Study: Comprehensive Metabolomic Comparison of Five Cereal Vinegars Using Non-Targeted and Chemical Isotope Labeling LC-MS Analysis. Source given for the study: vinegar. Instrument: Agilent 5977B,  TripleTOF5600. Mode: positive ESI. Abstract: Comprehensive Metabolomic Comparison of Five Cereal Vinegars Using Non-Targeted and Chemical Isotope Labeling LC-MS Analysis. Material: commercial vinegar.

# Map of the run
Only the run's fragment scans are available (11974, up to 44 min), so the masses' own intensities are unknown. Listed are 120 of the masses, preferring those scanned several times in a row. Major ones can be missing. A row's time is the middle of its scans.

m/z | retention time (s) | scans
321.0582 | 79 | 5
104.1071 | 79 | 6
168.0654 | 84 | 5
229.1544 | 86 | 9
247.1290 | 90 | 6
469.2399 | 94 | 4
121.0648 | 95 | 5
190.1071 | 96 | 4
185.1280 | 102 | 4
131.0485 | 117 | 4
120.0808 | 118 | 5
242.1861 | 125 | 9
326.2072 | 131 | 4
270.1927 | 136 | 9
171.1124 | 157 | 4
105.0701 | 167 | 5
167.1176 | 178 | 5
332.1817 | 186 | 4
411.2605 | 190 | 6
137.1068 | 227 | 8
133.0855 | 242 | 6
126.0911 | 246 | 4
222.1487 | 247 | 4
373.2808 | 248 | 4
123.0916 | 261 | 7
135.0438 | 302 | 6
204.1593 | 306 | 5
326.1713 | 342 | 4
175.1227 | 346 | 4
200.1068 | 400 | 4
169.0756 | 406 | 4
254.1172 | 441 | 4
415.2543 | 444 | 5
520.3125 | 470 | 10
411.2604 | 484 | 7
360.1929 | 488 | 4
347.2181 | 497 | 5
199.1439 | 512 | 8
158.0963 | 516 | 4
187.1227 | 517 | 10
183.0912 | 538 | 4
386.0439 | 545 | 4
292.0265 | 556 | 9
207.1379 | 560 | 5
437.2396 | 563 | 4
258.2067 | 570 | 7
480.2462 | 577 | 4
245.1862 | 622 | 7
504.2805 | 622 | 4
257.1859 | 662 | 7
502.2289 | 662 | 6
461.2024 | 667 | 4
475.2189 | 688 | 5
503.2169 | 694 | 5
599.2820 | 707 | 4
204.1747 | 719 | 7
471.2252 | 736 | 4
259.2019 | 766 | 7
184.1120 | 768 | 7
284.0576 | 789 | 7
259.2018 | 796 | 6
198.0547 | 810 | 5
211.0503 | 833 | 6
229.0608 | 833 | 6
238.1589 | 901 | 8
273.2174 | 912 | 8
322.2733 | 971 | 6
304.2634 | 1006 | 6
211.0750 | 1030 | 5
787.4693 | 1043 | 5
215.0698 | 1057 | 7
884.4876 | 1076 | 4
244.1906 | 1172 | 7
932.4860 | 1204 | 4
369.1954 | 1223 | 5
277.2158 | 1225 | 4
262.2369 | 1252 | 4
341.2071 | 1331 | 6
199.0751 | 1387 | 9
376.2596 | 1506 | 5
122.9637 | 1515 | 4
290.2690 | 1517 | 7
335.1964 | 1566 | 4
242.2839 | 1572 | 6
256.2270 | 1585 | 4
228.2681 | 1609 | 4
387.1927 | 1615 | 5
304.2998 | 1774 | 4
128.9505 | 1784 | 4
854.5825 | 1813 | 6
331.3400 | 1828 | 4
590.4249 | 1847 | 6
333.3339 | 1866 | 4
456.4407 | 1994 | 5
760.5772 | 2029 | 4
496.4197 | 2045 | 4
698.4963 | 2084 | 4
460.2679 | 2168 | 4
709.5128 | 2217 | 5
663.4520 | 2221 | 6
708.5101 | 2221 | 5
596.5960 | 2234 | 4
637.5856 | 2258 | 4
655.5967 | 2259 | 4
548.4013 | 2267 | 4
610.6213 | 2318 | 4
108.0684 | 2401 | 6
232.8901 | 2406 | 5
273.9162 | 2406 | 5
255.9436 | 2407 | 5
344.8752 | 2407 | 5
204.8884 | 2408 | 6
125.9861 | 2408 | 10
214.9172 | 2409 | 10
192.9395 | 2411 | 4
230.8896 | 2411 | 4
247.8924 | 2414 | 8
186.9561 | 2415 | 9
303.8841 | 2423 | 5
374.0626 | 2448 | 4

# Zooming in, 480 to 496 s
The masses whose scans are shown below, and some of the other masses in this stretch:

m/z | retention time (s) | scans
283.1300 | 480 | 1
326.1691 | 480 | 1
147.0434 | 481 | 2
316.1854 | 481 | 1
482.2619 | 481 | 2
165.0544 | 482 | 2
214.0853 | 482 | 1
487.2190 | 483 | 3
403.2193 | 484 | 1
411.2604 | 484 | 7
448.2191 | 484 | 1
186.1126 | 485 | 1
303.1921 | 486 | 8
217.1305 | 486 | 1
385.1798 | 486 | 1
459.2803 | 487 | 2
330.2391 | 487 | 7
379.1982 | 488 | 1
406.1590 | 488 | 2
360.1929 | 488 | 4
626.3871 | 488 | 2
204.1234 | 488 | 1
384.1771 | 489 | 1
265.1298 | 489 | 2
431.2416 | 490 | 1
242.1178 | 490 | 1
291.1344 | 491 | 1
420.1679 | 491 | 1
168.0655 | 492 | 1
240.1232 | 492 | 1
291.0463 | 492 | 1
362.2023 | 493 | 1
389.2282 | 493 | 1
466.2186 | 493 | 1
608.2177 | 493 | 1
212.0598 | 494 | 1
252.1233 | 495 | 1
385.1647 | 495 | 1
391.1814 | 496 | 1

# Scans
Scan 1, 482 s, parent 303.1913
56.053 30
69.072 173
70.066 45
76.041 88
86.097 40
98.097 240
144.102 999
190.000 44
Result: Fragments with one fitting formula: 98.097 C6H12N+. Ranked ion formulas (unconfirmed): C14H27N2O5+, score 0.34.

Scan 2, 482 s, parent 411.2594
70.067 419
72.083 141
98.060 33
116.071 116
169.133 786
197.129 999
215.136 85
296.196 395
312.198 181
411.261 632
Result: C20H35N4O5+; most likely C20H34N4O5 as [M+H]+. No structure assigned. (p = 1.00). Likely class: Polypeptides.
Ranked candidates for C20H34N4O5 [M+H]+: CC(C)C(N)C(=O)N1CCCC1C(=O)NC(C(=O)N1CCCC1C(=O)O)C(C)C (in silico): 0.21; Pro-Val-Val-Pro, CC(C)C(NC(=O)C1CCCN1)C(=O)NC(C(=O)N1CCCC1C(=O)O)C(C)C: 0.04; not listed: 0.75
Peak assignments: 411.261: C20H35N4O5+ (precursor); 296.196: C15H26N3O3+; 197.129: C10H17N2O2+; 169.133: C9H17N2O+; 116.071: C5H10NO2+

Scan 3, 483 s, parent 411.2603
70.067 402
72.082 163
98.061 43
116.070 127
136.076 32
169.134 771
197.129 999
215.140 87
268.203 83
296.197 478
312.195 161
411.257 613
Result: Fragments with one fitting formula: 116.070 C5H10NO2+. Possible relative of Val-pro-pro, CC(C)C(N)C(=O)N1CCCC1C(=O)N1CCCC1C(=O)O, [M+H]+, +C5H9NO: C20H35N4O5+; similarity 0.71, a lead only.

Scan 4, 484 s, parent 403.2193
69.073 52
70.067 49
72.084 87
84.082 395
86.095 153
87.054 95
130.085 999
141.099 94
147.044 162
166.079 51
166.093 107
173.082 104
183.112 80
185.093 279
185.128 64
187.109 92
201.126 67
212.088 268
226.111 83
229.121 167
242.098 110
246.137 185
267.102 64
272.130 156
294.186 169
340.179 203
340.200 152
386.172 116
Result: Fragments with one fitting formula: 86.095 C5H12N+, 84.082 C5H10N+. Possible markers: 86.095 (leucine or isoleucine immonium), 84.082 (lysine or pipecolate immonium).

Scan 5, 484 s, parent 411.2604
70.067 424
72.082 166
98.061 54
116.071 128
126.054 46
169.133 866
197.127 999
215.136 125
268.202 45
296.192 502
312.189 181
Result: Fragments with one fitting formula: 116.071 C5H10NO2+, 98.061 C5H8NO+.

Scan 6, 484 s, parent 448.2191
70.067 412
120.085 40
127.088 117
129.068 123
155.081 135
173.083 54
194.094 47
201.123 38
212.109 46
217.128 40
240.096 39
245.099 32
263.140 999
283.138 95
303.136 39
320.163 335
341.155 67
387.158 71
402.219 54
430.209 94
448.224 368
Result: C21H30N5O6+; most likely C21H29N5O6 as [M+H]+. No structure assigned. (p = 0.96). Likely class: Polypeptides.
Ranked candidates for C21H29N5O6 [M+H]+: CC(N)C(=O)NCC(=O)NCC(=O)N1CCCC1C(=O)NC(Cc1ccccc1)C(=O)O (in silico): 0.16; not listed: 0.84
Peak assignments: 448.224: C21H30N5O6+ (precursor); 430.209: C21H28N5O5+ loss of H2O; 387.158: C20H23N2O6+ loss of CH7N3; 263.140: C14H19N2O3+; 212.109: C14H14NO+; 173.083: C9H9N4+; 155.081: C5H9N5O+•; 127.088: C6H11N2O+

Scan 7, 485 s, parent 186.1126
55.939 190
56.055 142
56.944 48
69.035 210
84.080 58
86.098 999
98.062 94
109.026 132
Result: Tentative composition C9H16NO3+. Much of the strong signal is not assigned to this ion.

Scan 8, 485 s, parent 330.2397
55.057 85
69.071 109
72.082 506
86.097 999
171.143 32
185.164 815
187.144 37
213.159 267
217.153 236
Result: C16H32N3O4+; most likely C16H31N3O4 as [M+H]+. No structure assigned. (p = 0.98).
Ranked candidates for C16H31N3O4 [M+H]+: Leu-Val-Val, CC(C)CC(N)C(=O)NC(C(=O)NC(C(=O)O)C(C)C)C(C)C: 0.11; Ile-Val-Val, CCC(C)C(N)C(=O)NC(C(=O)NC(C(=O)O)C(C)C)C(C)C: 0.05; Val-Ile-Val, CCC(C)C(NC(=O)C(N)C(C)C)C(=O)NC(C(=O)O)C(C)C: 0.05; Val-Leu-Val, CC(C)CC(NC(=O)C(N)C(C)C)C(=O)NC(C(=O)O)C(C)C: 0.03; not listed: 0.76
Peak assignments: 213.159: C11H21N2O2+; 185.164: C10H21N2O+; 86.097: C5H12N+; 69.071: C5H9+

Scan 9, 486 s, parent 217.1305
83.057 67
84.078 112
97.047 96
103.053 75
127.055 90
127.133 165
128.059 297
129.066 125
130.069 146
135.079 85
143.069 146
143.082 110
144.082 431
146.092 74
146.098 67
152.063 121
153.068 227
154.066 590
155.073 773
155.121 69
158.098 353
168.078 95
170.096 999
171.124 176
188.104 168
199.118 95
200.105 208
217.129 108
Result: Tentative composition C8H17N4O3+. Possibly formed in the source. Much of the strong signal is not assigned to this ion.

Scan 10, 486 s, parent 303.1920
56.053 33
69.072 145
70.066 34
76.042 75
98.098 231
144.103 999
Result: C14H27N2O5+; most likely C14H26N2O5 as [M+H]+. No structure assigned. (p = 0.93). Likely class: Carboxylic acids and derivatives.
Peak assignments: 144.103: C7H14NO2+; 98.098: C6H12N+

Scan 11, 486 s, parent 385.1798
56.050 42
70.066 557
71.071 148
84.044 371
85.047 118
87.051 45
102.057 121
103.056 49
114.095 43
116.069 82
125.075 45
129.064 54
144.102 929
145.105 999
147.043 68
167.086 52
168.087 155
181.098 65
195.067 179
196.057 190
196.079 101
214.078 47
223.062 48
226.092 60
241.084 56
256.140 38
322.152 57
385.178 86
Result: Tentative composition C17H26N3O7+. What was isolated is the M+1 isotope of that ion. (p = 0.73)

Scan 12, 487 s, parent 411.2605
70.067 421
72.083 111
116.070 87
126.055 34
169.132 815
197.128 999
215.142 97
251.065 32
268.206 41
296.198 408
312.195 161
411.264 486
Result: C20H35N4O5+; most likely C20H34N4O5 as [M+H]+. No structure assigned. (p = 1.00). Likely class: Polypeptides.
Ranked candidates for C20H34N4O5 [M+H]+: CC(C)C(N)C(=O)N1CCCC1C(=O)NC(C(=O)N1CCCC1C(=O)O)C(C)C (in silico): 0.21; Pro-Val-Val-Pro, CC(C)C(NC(=O)C1CCCN1)C(=O)NC(C(=O)N1CCCC1C(=O)O)C(C)C: 0.04; not listed: 0.75
Peak assignments: 411.264: C20H35N4O5+ (precursor); 296.198: C15H26N3O3+; 268.206: C19H26N+; 197.128: C10H17N2O2+; 116.070: C5H10NO2+

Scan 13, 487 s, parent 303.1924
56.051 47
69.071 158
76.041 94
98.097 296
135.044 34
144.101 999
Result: C14H27N2O5+; most likely C14H26N2O5 as [M+H]+. No structure assigned. (p = 0.93). Likely class: Carboxylic acids and derivatives.
Peak assignments: 144.101: C7H14NO2+; 98.097: C6H12N+; 69.071: C5H9+

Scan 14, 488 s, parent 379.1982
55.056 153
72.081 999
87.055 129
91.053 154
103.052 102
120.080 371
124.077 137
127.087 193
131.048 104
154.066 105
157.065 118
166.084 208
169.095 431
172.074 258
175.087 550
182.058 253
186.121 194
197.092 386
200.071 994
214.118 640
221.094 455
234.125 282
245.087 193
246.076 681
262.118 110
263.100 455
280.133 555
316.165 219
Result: [M+H]+ of C18H26N4O5; probably Val-Asn-Phe, CC(C)C(N)C(=O)NC(CC(N)=O)C(=O)NC(Cc1ccccc1)C(=O)O or a near isomer. (p = 0.74). Likely class: Polypeptides.
Peak assignments: 316.165: C17H22N3O3+ loss of CH5NO2; 280.133: C16H16N4O+•; 262.118: C13H16N3O3+; 246.076: C13H12NO4+; 245.087: C8H13N4O5+; 234.125: C12H16N3O2+; 221.094: C11H13N2O3+; 214.118: C9H16N3O3+; 200.071: C12H10NO2+; 197.092: C9H13N2O3+; 175.087: C10H11N2O+; 157.065: C11H9O+; 154.066: C11H8N+; 131.048: C7H5N3+•; 127.087: C6H11N2O+; 120.080: C8H10N+; 87.055: C3H7N2O+; 72.081: C4H10N+

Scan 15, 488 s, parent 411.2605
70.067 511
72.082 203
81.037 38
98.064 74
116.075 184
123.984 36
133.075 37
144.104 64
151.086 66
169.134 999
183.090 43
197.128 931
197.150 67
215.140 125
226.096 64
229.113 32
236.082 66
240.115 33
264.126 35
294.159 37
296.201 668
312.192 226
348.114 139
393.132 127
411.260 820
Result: C20H35N4O5+; most likely C20H34N4O5 as [M+H]+. No structure assigned. (p = 0.97). Likely class: Polypeptides.
Ranked candidates for C20H34N4O5 [M+H]+: CC(C)C(N)C(=O)N1CCCC1C(=O)NC(C(=O)N1CCCC1C(=O)O)C(C)C (in silico): 0.21; Pro-Val-Val-Pro, CC(C)C(NC(=O)C1CCCN1)C(=O)NC(C(=O)N1CCCC1C(=O)O)C(C)C: 0.04; not listed: 0.75
Peak assignments: 411.260: C20H35N4O5+ (precursor); 312.192: C15H26N3O4+ loss of C5H9NO; 296.201: C18H24N4+•; 226.096: C13H12N3O+; 215.140: C10H19N2O3+; 197.128: C10H17N2O2+; 169.134: C9H17N2O+; 151.086: C8H11N2O+

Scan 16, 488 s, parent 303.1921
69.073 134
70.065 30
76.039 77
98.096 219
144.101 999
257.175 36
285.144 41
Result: C14H27N2O5+; most likely C14H26N2O5 as [M+H]+. No structure assigned. (p = 0.92). Likely class: Carboxylic acids and derivatives.
Peak assignments: 144.101: C7H14NO2+; 98.096: C6H12N+; 76.039: C2H6NO2+

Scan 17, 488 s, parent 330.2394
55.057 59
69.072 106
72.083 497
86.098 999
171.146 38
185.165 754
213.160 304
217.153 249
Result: Ion formula C16H32N3O4+; adduct and structure open. A better scan would help confirm this.

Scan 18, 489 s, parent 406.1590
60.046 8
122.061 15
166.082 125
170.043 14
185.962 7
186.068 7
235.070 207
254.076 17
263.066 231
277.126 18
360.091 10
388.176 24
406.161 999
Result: Tentative composition C17H25N3NaO7+. Another ion of the same compound would help confirm this. (p = 0.77).
Peak assignments: 406.161: C17H25N3NaO7+ (precursor); 263.066: C12H11N2O5+; 235.070: C9H12N2NaO4+; 170.043: C5H9NNaO4+; 166.082: C4H12N3O4+; 122.061: C7H8NO+

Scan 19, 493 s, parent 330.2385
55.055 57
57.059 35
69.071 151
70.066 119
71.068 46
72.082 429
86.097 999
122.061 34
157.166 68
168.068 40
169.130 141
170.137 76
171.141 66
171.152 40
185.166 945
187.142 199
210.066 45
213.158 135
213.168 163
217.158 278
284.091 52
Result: Ion formula C16H32N3O4+; adduct and structure open. A better scan would help confirm this.

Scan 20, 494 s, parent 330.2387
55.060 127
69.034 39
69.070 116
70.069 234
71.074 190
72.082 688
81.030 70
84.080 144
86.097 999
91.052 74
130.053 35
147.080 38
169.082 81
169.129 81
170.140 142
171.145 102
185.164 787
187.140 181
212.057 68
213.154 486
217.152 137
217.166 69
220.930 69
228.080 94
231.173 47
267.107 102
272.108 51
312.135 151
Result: Fragments with one fitting formula: 86.097 C5H12N+, 84.080 C5H10N+, 72.082 C4H10N+, 69.070 C5H9+. Possible markers: 86.097 (leucine or isoleucine immonium). Ranked ion formulas (unconfirmed): C16H32N3O4+, score 0.17.

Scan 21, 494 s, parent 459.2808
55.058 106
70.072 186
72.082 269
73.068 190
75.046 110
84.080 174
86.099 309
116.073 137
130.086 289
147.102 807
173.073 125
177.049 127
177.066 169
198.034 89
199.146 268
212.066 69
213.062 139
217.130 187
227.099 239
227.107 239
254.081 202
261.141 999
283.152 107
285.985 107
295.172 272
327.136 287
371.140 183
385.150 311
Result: Fragments with one fitting formula: 147.102 C7H15O3+, 84.080 C5H10N+, 72.082 C4H10N+. Possible markers: 84.080 (lysine or pipecolate immonium).

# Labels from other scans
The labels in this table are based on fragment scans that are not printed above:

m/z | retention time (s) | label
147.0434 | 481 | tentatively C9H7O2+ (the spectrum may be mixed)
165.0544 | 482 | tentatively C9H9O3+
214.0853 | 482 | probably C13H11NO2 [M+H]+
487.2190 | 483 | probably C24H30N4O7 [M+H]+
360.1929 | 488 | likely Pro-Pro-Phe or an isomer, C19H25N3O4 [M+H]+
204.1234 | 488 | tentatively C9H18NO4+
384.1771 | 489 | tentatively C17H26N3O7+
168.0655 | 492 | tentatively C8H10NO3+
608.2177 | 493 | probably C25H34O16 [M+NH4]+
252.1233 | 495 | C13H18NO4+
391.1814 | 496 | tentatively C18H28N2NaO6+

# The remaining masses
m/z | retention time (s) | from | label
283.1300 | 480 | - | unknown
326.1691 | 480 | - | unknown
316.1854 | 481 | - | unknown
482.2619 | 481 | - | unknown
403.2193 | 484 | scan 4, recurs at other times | unknown (perhaps background, or a peak's tail)
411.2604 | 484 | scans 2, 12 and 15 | probably C20H34N4O5 [M+H]+
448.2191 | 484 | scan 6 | probably C21H29N5O6 [M+H]+
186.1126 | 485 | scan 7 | tentatively C9H16NO3+ (the spectrum may be mixed)
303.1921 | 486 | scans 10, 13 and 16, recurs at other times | probably C14H26N2O5 [M+H]+ (perhaps background, or a peak's tail)
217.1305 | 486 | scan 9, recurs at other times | tentatively C8H17N4O3+ (the spectrum may be mixed) (perhaps background, or a peak's tail)
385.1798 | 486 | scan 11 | perhaps an isotope peak of C17H26N3O7+
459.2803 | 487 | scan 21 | unknown
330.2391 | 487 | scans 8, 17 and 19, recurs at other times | probably C16H31N3O4 [M+H]+ (perhaps background, or a peak's tail)
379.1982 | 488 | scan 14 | likely Val-Asn-Phe or an isomer, C18H26N4O5 [M+H]+
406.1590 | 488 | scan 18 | tentatively C17H25N3NaO7+
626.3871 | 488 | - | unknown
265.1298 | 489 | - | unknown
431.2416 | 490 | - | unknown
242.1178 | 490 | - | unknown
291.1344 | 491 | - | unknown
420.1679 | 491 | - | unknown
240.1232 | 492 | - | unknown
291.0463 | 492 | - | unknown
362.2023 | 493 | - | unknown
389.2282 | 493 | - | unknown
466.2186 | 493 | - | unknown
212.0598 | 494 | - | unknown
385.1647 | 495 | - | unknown